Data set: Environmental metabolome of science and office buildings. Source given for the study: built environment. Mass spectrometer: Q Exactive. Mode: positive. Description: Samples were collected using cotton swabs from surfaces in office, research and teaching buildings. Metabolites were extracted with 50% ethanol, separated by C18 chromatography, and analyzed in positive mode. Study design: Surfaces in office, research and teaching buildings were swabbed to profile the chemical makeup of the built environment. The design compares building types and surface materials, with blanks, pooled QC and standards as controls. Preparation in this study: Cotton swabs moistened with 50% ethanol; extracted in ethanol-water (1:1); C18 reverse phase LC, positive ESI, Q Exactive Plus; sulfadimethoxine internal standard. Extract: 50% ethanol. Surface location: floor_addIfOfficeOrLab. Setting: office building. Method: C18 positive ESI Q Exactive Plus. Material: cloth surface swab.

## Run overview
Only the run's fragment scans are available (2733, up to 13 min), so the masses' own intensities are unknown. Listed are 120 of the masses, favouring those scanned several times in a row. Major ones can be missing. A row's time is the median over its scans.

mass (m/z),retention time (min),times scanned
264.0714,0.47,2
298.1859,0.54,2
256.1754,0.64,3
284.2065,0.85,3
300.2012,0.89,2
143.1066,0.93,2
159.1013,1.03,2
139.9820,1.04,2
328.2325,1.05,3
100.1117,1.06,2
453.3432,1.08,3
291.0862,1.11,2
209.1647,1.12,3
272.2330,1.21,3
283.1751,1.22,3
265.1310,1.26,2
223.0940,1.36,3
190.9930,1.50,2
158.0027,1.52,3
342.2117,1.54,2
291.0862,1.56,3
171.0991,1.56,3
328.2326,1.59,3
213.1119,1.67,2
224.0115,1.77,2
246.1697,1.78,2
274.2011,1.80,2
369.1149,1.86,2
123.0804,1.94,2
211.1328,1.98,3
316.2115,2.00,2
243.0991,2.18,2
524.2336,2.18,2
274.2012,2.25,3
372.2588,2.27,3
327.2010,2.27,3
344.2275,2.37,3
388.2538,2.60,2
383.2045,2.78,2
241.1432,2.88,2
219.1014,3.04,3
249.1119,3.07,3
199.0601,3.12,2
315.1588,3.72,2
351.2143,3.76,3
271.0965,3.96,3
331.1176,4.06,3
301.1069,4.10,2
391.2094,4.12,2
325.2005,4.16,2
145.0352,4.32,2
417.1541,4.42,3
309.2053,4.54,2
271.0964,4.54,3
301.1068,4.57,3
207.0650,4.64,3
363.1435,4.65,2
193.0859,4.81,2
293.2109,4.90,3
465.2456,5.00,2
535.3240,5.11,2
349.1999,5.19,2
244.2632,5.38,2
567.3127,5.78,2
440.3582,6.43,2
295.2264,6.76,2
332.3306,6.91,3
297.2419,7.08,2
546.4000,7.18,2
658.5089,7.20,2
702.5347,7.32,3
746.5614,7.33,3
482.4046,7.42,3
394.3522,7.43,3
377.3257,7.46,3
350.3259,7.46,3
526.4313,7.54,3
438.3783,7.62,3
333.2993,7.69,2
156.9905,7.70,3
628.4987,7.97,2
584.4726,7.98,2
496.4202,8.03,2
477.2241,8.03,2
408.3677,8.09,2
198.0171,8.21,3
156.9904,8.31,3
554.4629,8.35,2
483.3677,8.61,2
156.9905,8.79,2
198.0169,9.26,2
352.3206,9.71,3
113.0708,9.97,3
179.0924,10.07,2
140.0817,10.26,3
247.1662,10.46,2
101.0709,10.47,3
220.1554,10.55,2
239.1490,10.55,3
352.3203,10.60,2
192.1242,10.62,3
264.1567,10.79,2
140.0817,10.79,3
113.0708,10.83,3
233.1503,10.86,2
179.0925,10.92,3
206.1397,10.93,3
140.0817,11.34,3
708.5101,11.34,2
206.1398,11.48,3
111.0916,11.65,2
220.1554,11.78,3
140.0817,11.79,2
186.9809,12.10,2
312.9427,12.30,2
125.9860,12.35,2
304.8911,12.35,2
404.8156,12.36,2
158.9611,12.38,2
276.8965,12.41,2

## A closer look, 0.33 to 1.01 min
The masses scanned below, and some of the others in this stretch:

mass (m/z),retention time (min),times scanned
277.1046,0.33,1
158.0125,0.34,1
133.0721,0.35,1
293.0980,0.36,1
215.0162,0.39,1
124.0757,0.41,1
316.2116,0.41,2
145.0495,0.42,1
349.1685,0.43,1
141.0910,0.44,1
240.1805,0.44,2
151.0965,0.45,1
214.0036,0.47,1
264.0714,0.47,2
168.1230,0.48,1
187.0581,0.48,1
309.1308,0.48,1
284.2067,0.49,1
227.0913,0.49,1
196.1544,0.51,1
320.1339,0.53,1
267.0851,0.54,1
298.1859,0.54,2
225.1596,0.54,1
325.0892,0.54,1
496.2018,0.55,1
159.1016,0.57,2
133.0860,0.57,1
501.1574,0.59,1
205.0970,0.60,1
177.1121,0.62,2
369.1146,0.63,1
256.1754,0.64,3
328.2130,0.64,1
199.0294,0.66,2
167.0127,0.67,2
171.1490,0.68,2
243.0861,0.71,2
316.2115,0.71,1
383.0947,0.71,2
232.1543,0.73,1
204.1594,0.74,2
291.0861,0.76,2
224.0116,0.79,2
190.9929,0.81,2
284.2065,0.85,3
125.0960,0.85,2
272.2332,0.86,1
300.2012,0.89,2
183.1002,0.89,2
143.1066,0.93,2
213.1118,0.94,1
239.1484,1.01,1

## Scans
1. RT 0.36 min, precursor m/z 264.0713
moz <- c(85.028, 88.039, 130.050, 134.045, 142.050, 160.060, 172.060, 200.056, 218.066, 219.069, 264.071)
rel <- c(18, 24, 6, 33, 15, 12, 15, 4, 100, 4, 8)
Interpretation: [M+H]+ of C9H13NO8; best candidate, uncertain: 2-[bis(carboxymethyl)amino]pentanedioic acid, O=C(O)CCC(C(=O)O)N(CC(=O)O)CC(=O)O. (p = 0.53). Likely class: Carboxylic acids and derivatives.
Peak assignments:
85.028 C4H5O2+
88.039 C3H6NO2+
130.050 C5H8NO3+
134.045 C4H8NO4+
142.050 C6H8NO3+
160.060 C6H10NO4+
172.060 C7H10NO4+ loss of C2H4O4
218.066 C8H12NO6+ loss of CH2O2
264.071 precursor
Structure candidates for C9H13NO8 [M+H]+, most likely first:
2-[bis(carboxymethyl)amino]pentanedioic acid, O=C(O)CCC(C(=O)O)N(CC(=O)O)CC(=O)O: 0.53
2-[bis(formyloxymethyl)amino]pentanedioic acid, O=COCN(COC=O)C(CCC(=O)O)C(=O)O: 0.05
other: 0.42

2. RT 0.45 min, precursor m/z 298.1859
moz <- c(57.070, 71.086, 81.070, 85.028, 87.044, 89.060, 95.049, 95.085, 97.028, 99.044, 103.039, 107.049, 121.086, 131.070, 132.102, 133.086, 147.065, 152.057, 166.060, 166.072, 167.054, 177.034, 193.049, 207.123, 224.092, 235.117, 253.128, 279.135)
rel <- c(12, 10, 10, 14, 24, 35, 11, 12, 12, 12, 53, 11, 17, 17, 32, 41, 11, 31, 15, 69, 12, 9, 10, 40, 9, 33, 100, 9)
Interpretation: Tentative composition C12H28NO7+. This scan alone may not settle the call. (p = 0.89).
Peak assignments:
57.070 C4H9+
71.086 C5H11+
81.070 C6H9+
85.028 C4H5O2+
87.044 C4H7O2+
89.060 C4H9O2+
95.049 C6H7O+
95.085 C7H11+
97.028 C5H5O2+
99.044 C5H7O2+
103.039 C4H7O3+
107.049 C7H7O+
121.086 C5H13O3+
131.070 C6H11O3+
133.086 C6H13O3+
147.065 C6H11O4+
167.054 C5H11O6+
207.123 C9H19O5+ loss of C3H9NO2
235.117 C10H19O6+
253.128 C10H21O7+ loss of C2H7N

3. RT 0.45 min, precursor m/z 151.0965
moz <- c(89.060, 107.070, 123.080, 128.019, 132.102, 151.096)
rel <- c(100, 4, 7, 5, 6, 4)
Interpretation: Likely Triethylene glycol, OCCOCCOCCO (C6H14O4, [M+H]+). (p = 0.79). Likely class: Organooxygen compounds.
Peak assignments:
89.060 C4H9O2+ loss of C2H6O2
107.070 C4H11O3+ loss of C2H4O
151.096 precursor
Structure candidates for C6H14O4 [M+H]+, most likely first:
Triethylene glycol, OCCOCCOCCO: 0.79
other: 0.21

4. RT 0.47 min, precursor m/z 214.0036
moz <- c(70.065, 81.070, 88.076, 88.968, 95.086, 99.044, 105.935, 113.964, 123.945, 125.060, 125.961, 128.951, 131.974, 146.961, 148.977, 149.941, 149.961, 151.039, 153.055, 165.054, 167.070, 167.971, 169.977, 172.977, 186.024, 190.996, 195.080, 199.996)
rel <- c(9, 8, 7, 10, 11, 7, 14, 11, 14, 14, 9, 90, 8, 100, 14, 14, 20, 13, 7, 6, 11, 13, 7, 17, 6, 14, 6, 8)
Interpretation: Reads as inorganic or metal-containing ion. (p = 0.80)

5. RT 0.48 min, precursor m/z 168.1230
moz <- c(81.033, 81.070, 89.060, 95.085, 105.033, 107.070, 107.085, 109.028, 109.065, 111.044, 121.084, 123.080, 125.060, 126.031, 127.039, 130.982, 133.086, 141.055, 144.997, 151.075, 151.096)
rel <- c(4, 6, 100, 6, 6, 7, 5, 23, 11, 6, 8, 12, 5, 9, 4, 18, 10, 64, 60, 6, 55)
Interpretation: Comes out with scan 3, and the two masses fit one molecule, C6H14O4, as [M+H]+ there and [M+NH4]+ here. So this ion is probably C6H18NO4+.

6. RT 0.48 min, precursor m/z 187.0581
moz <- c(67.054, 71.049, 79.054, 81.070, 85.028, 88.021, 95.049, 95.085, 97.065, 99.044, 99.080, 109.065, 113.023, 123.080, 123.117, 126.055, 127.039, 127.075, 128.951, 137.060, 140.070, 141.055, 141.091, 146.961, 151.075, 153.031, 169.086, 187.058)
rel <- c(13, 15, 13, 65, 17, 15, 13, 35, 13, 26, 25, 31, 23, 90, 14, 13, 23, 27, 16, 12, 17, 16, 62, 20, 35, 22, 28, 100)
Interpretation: Tentative composition C6H12NaO5+. This spectrum alone may not be enough to confirm it. Much of the strong signal is not assigned to this ion.

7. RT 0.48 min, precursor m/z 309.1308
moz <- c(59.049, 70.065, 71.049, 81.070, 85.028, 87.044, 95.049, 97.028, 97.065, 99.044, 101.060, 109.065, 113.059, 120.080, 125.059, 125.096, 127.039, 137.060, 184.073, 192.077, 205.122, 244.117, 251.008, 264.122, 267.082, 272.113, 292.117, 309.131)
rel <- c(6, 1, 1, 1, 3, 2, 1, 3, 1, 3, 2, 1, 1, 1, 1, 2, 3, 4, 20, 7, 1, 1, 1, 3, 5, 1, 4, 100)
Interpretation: Fragments with one fitting formula: 127.039 C6H7O3+, 125.096 C8H13O+, 125.059 C7H9O2+, 120.080 C8H10N+, 113.059 C6H9O2+, 109.065 C7H9O+, 101.060 C5H9O2+, 99.044 C5H7O2+, 97.065 C6H9O+, 97.028 C5H5O2+, 95.049 C6H7O+, 87.044 C4H7O2+, 85.028 C4H5O2+, 81.070 C6H9+, 71.049 C4H7O+, 70.065 C4H8N+, 59.049 C3H7O+.

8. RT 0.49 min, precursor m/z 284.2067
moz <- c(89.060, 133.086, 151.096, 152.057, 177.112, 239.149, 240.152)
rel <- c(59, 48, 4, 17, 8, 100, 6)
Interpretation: [M+NH4]+ of C12H26O6; best candidate, uncertain: 3,6,9,12,15-Pentaoxaheptadecan-1-ol, CCOCCOCCOCCOCCOCCO. (p = 0.55).
Peak assignments:
89.060 C4H9O2+
133.086 C6H13O3+
151.096 C6H15O4+
239.149 C10H23O6+ loss of C2H7N
Structure candidates for C12H26O6 [M+NH4]+, most likely first:
3,6,9,12,15-Pentaoxaheptadecan-1-ol, CCOCCOCCOCCOCCOCCO: 0.55
other: 0.45

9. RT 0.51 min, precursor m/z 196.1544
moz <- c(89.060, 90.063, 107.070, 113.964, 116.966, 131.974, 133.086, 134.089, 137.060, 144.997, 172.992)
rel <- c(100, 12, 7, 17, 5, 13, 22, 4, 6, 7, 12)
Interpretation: [M+NH4]+ of C8H18O4; best candidate, uncertain: 2-[2-(2-Ethoxyethoxy)ethoxy]ethanol, CCOCCOCCOCCO. (p = 0.52).
Peak assignments:
89.060 C4H9O2+
107.070 C4H11O3+ loss of C4H11NO
133.086 C6H13O3+
Structure candidates for C8H18O4 [M+NH4]+, most likely first:
2-[2-(2-Ethoxyethoxy)ethoxy]ethanol, CCOCCOCCOCCO: 0.52
other: 0.48

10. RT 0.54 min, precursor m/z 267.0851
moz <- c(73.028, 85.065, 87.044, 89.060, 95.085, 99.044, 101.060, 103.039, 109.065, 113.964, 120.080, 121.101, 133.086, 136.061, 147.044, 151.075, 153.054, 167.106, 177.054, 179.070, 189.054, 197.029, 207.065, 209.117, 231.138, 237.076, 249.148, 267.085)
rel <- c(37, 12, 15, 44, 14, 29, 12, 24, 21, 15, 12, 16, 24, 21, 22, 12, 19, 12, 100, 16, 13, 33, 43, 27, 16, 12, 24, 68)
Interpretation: [2M+Na]+ of C6H6N2O; best candidate, uncertain: Nicotinamide, NC(=O)c1cccnc1. Another ion of the same compound would help confirm this. (p = 0.57).
Peak assignments:
73.028 C3H5O2+
85.065 C5H9O+
87.044 C4H7O2+
99.044 C5H7O2+
101.060 C5H9O2+
109.065 C7H9O+
120.080 C8H10N+
147.044 C9H7O2+
151.075 C9H11O2+
153.054 C9H8NNa+•
177.054 C11H8NNa+•
179.070 C11H10NNa+•
267.085 precursor

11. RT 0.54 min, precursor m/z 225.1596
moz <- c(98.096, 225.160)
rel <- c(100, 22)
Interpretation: Likely formula C12H20N2O2 ([M+H]+, ion C12H21N2O2+). (p = 0.75).
Peak assignments:
98.096 C6H12N+
225.160 precursor

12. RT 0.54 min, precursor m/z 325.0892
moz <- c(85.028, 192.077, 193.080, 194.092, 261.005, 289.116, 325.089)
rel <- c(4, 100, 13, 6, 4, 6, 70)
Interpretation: Composition C13H18NaO8+; not identified further. Another ion of the same compound would help confirm this.

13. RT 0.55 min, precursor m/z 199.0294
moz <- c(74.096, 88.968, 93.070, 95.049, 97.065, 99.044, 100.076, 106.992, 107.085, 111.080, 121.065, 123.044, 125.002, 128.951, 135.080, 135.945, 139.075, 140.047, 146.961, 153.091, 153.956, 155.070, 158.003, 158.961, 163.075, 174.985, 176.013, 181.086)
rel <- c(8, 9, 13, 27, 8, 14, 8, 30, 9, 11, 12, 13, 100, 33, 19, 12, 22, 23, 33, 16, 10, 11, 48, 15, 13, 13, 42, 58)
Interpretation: Fragments with one fitting formula: 123.044 C7H7O2+, 121.065 C8H9O+.

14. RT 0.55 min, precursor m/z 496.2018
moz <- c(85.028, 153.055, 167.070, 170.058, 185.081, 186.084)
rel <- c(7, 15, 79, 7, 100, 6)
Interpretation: Level 3: C20H30O13 | [M+NH4]+ | 2-[(3,4,5-trihydroxyoxan-2-yl)oxymethyl]-6-(3,4,5-trimethoxyphenoxy)oxane-3,4,5-triol or isomer | c1(OC2OC(COC3OCC(O)C(O)C3O)C(O)C(O)C2O)cc(OC)c(OC)c(OC)c1.
Peak assignments:
85.028 C4H5O2+
153.055 C8H9O3+
167.070 C9H11O3+
185.081 C9H13O4+

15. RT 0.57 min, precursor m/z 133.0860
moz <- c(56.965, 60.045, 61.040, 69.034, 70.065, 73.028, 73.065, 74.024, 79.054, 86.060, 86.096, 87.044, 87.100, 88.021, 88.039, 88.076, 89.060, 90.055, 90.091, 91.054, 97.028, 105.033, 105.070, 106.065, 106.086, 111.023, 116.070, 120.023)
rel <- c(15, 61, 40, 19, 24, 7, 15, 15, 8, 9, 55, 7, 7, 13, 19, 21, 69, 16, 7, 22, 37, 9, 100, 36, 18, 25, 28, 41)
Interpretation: Neutral losses: C2H4O2 to 73.065. Fragments with one fitting formula: 90.055 C3H8NO2+, 89.060 C4H9O2+, 88.076 C4H10NO+, 88.039 C3H6NO2+, 87.044 C4H7O2+, 86.060 C4H8NO+, 74.024 C2H4NO2+, 73.065 C4H9O+, 73.028 C3H5O2+, 70.065 C4H8N+, 60.045 C2H6NO+.

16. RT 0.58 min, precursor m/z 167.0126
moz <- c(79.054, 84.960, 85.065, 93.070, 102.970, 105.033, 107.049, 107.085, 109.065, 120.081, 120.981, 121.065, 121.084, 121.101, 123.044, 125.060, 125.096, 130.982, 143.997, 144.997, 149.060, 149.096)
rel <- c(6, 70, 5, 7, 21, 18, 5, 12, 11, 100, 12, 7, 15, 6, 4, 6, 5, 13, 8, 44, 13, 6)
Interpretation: Reads as inorganic or metal-containing ion. This scan alone may not settle the call. (p = 0.78)

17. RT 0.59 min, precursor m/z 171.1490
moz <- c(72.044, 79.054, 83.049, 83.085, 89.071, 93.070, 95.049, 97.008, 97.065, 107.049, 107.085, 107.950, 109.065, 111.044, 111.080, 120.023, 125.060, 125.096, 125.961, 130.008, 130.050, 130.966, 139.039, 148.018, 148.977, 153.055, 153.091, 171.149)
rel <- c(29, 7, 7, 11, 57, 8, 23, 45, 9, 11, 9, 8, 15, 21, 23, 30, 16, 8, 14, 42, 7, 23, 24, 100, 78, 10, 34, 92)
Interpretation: Tentative composition C9H19N2O+. This scan alone may not settle the call. Much of the strong signal is not assigned to this ion.

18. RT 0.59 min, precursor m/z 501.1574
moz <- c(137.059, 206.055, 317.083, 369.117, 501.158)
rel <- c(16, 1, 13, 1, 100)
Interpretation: Comes out with scan 14, and together they fit one molecule, C20H30O13, as [M+NH4]+ there and [M+Na]+ here. So this ion is probably C20H30NaO13+.
Peak assignments:
137.059 C8H9O2+
317.083 C11H18NaO9+
369.117 C17H21O9+
501.158 precursor
Structure candidates for C20H30O13 [M+Na]+, most likely first:
Kelampayoside A, COc1cc(OC2OC(COC3OCC(O)(CO)C3O)C(O)C(O)C2O)cc(OC)c1OC: 0.19
other: 0.81

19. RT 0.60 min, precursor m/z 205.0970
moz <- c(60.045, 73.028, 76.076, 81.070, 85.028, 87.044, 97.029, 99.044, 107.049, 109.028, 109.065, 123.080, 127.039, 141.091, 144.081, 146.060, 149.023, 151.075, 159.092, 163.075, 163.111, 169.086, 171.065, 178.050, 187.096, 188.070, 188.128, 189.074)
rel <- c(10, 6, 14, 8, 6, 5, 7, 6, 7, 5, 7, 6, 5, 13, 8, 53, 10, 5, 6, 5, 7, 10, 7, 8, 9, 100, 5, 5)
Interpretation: Likely Tryptophan, NC(Cc1c[nH]c2ccccc12)C(=O)O (C11H12N2O2, [M+H]+). (p = 0.75).
Peak assignments:
60.045 C2H6NO+
73.028 C3H5O2+
81.070 C6H9+
85.028 C4H5O2+
87.044 C4H7O2+
97.029 C5H5O2+
99.044 C5H7O2+
107.049 C7H7O+ loss of C4H6N2O
109.028 C6H5O2+ loss of C5H8N2
109.065 C7H9O+ loss of C4H4N2O
123.080 C8H11O+ loss of C3H2N2O
144.081 C10H10N+ loss of CH3NO2
146.060 C9H8NO+ loss of C2H5NO
151.075 C9H11O2+ loss of C2H2N2
159.092 C10H11N2+ tryptophan immonium
163.075 C10H11O2+ loss of CH2N2
188.070 C11H10NO2+ loss of NH3
Structure candidates for C11H12N2O2 [M+H]+, most likely first:
Tryptophan, NC(Cc1c[nH]c2ccccc12)C(=O)O: 0.75
2-(1H-indol-3-ylmethylamino)acetic acid, O=C(O)CNCc1c[nH]c2ccccc12: 0.16
other: 0.09

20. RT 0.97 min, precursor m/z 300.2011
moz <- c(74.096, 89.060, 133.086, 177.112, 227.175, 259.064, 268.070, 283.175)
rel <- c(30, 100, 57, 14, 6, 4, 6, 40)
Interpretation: Composition C12H30NO7+; not identified further. (p = 1.00).
Peak assignments:
89.060 C4H9O2+
133.086 C6H13O3+
283.175 C12H27O7+ loss of NH3

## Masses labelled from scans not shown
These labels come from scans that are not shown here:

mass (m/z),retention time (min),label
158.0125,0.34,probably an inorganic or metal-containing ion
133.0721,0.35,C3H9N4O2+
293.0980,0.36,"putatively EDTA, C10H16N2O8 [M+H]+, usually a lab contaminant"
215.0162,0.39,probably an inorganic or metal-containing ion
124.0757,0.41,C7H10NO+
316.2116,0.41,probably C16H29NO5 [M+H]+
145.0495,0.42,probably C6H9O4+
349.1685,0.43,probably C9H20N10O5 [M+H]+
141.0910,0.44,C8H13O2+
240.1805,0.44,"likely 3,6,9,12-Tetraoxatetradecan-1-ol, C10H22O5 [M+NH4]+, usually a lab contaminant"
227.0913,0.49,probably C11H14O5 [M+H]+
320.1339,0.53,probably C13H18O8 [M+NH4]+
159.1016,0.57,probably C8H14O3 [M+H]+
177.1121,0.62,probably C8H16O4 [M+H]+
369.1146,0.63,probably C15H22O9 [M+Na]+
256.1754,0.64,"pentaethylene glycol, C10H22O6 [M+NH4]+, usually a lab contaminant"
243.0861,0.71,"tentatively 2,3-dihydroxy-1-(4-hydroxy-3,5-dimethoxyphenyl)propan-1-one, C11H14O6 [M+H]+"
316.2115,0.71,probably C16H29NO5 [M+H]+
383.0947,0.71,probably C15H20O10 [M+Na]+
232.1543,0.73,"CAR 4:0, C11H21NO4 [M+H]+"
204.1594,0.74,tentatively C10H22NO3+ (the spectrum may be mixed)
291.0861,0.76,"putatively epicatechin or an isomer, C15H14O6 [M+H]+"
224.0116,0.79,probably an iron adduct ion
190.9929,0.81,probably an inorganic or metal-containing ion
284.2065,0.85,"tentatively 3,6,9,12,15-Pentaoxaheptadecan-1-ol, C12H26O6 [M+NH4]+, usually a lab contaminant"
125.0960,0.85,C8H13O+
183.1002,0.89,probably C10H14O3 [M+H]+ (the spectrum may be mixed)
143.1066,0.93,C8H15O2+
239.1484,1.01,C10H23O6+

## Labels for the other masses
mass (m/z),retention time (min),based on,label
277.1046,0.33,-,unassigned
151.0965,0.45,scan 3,"likely Triethylene glycol, C6H14O4 [M+H]+, usually a lab contaminant"
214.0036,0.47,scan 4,probably an inorganic or metal-containing ion
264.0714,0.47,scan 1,"tentatively 2-[bis(carboxymethyl)amino]pentanedioic acid, C9H13NO8 [M+H]+"
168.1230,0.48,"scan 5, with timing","probably [M+NH4]+ of the molecule that gives 151.0965 (likely Triethylene glycol), usually a lab contaminant"
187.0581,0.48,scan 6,tentatively C6H12NaO5+ (the spectrum may be mixed)
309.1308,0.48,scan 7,unassigned
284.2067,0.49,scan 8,"tentatively 3,6,9,12,15-Pentaoxaheptadecan-1-ol, C12H26O6 [M+NH4]+, usually a lab contaminant"
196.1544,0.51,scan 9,"tentatively 2-[2-(2-Ethoxyethoxy)ethoxy]ethanol, C8H18O4 [M+NH4]+, usually a lab contaminant"
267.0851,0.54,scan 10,"tentatively Nicotinamide, C6H6N2O [2M+Na]+"
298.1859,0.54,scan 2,tentatively C12H28NO7+
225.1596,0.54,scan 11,probably C12H20N2O2 [M+H]+
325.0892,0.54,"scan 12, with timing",probably [M+Na]+ of the molecule that gives 320.1339 (C13H18O8)
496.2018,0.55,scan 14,"tentatively 2-[(3,4,5-trihydroxyoxan-2-yl)oxymethyl]-6-(3,4,5-trimethoxyphenoxy)oxane-3,4,5-triol or an isomer, C20H30O13 [M+NH4]+"
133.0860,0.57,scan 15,unassigned
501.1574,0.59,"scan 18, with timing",probably [M+Na]+ of the molecule that gives 496.2018 (C20H30O13)
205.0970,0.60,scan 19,"likely Tryptophan, C11H12N2O2 [M+H]+"
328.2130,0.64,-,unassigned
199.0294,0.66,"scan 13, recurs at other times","unassigned (perhaps background, or a peak's tail)"
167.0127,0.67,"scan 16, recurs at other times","probably an inorganic or metal-containing ion (perhaps background, or a peak's tail)"
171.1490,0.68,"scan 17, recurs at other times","tentatively C9H19N2O+ (the spectrum may be mixed) (perhaps background, or a peak's tail)"
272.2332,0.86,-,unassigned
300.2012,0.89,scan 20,C12H30NO7+
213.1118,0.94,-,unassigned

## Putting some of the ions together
- At 0.45 min, 2 masses probably come from one molecule, likely Triethylene glycol (C6H14O4), usually a lab contaminant: 151.0965 [M+H]+ and 168.1230 [M+NH4]+.
- At 0.53 min, 2 masses probably come from one molecule, C13H18O8: 320.1339 [M+NH4]+ and 325.0892 [M+Na]+.
- At 0.55 min, 2 masses probably come from one molecule, tentatively 2-[(3,4,5-trihydroxyoxan-2-yl)oxymethyl]-6-(3,4,5-trimethoxyphenoxy)oxane-3,4,5-triol or an isomer (C20H30O13): 496.2018 [M+NH4]+ and 501.1574 [M+Na]+.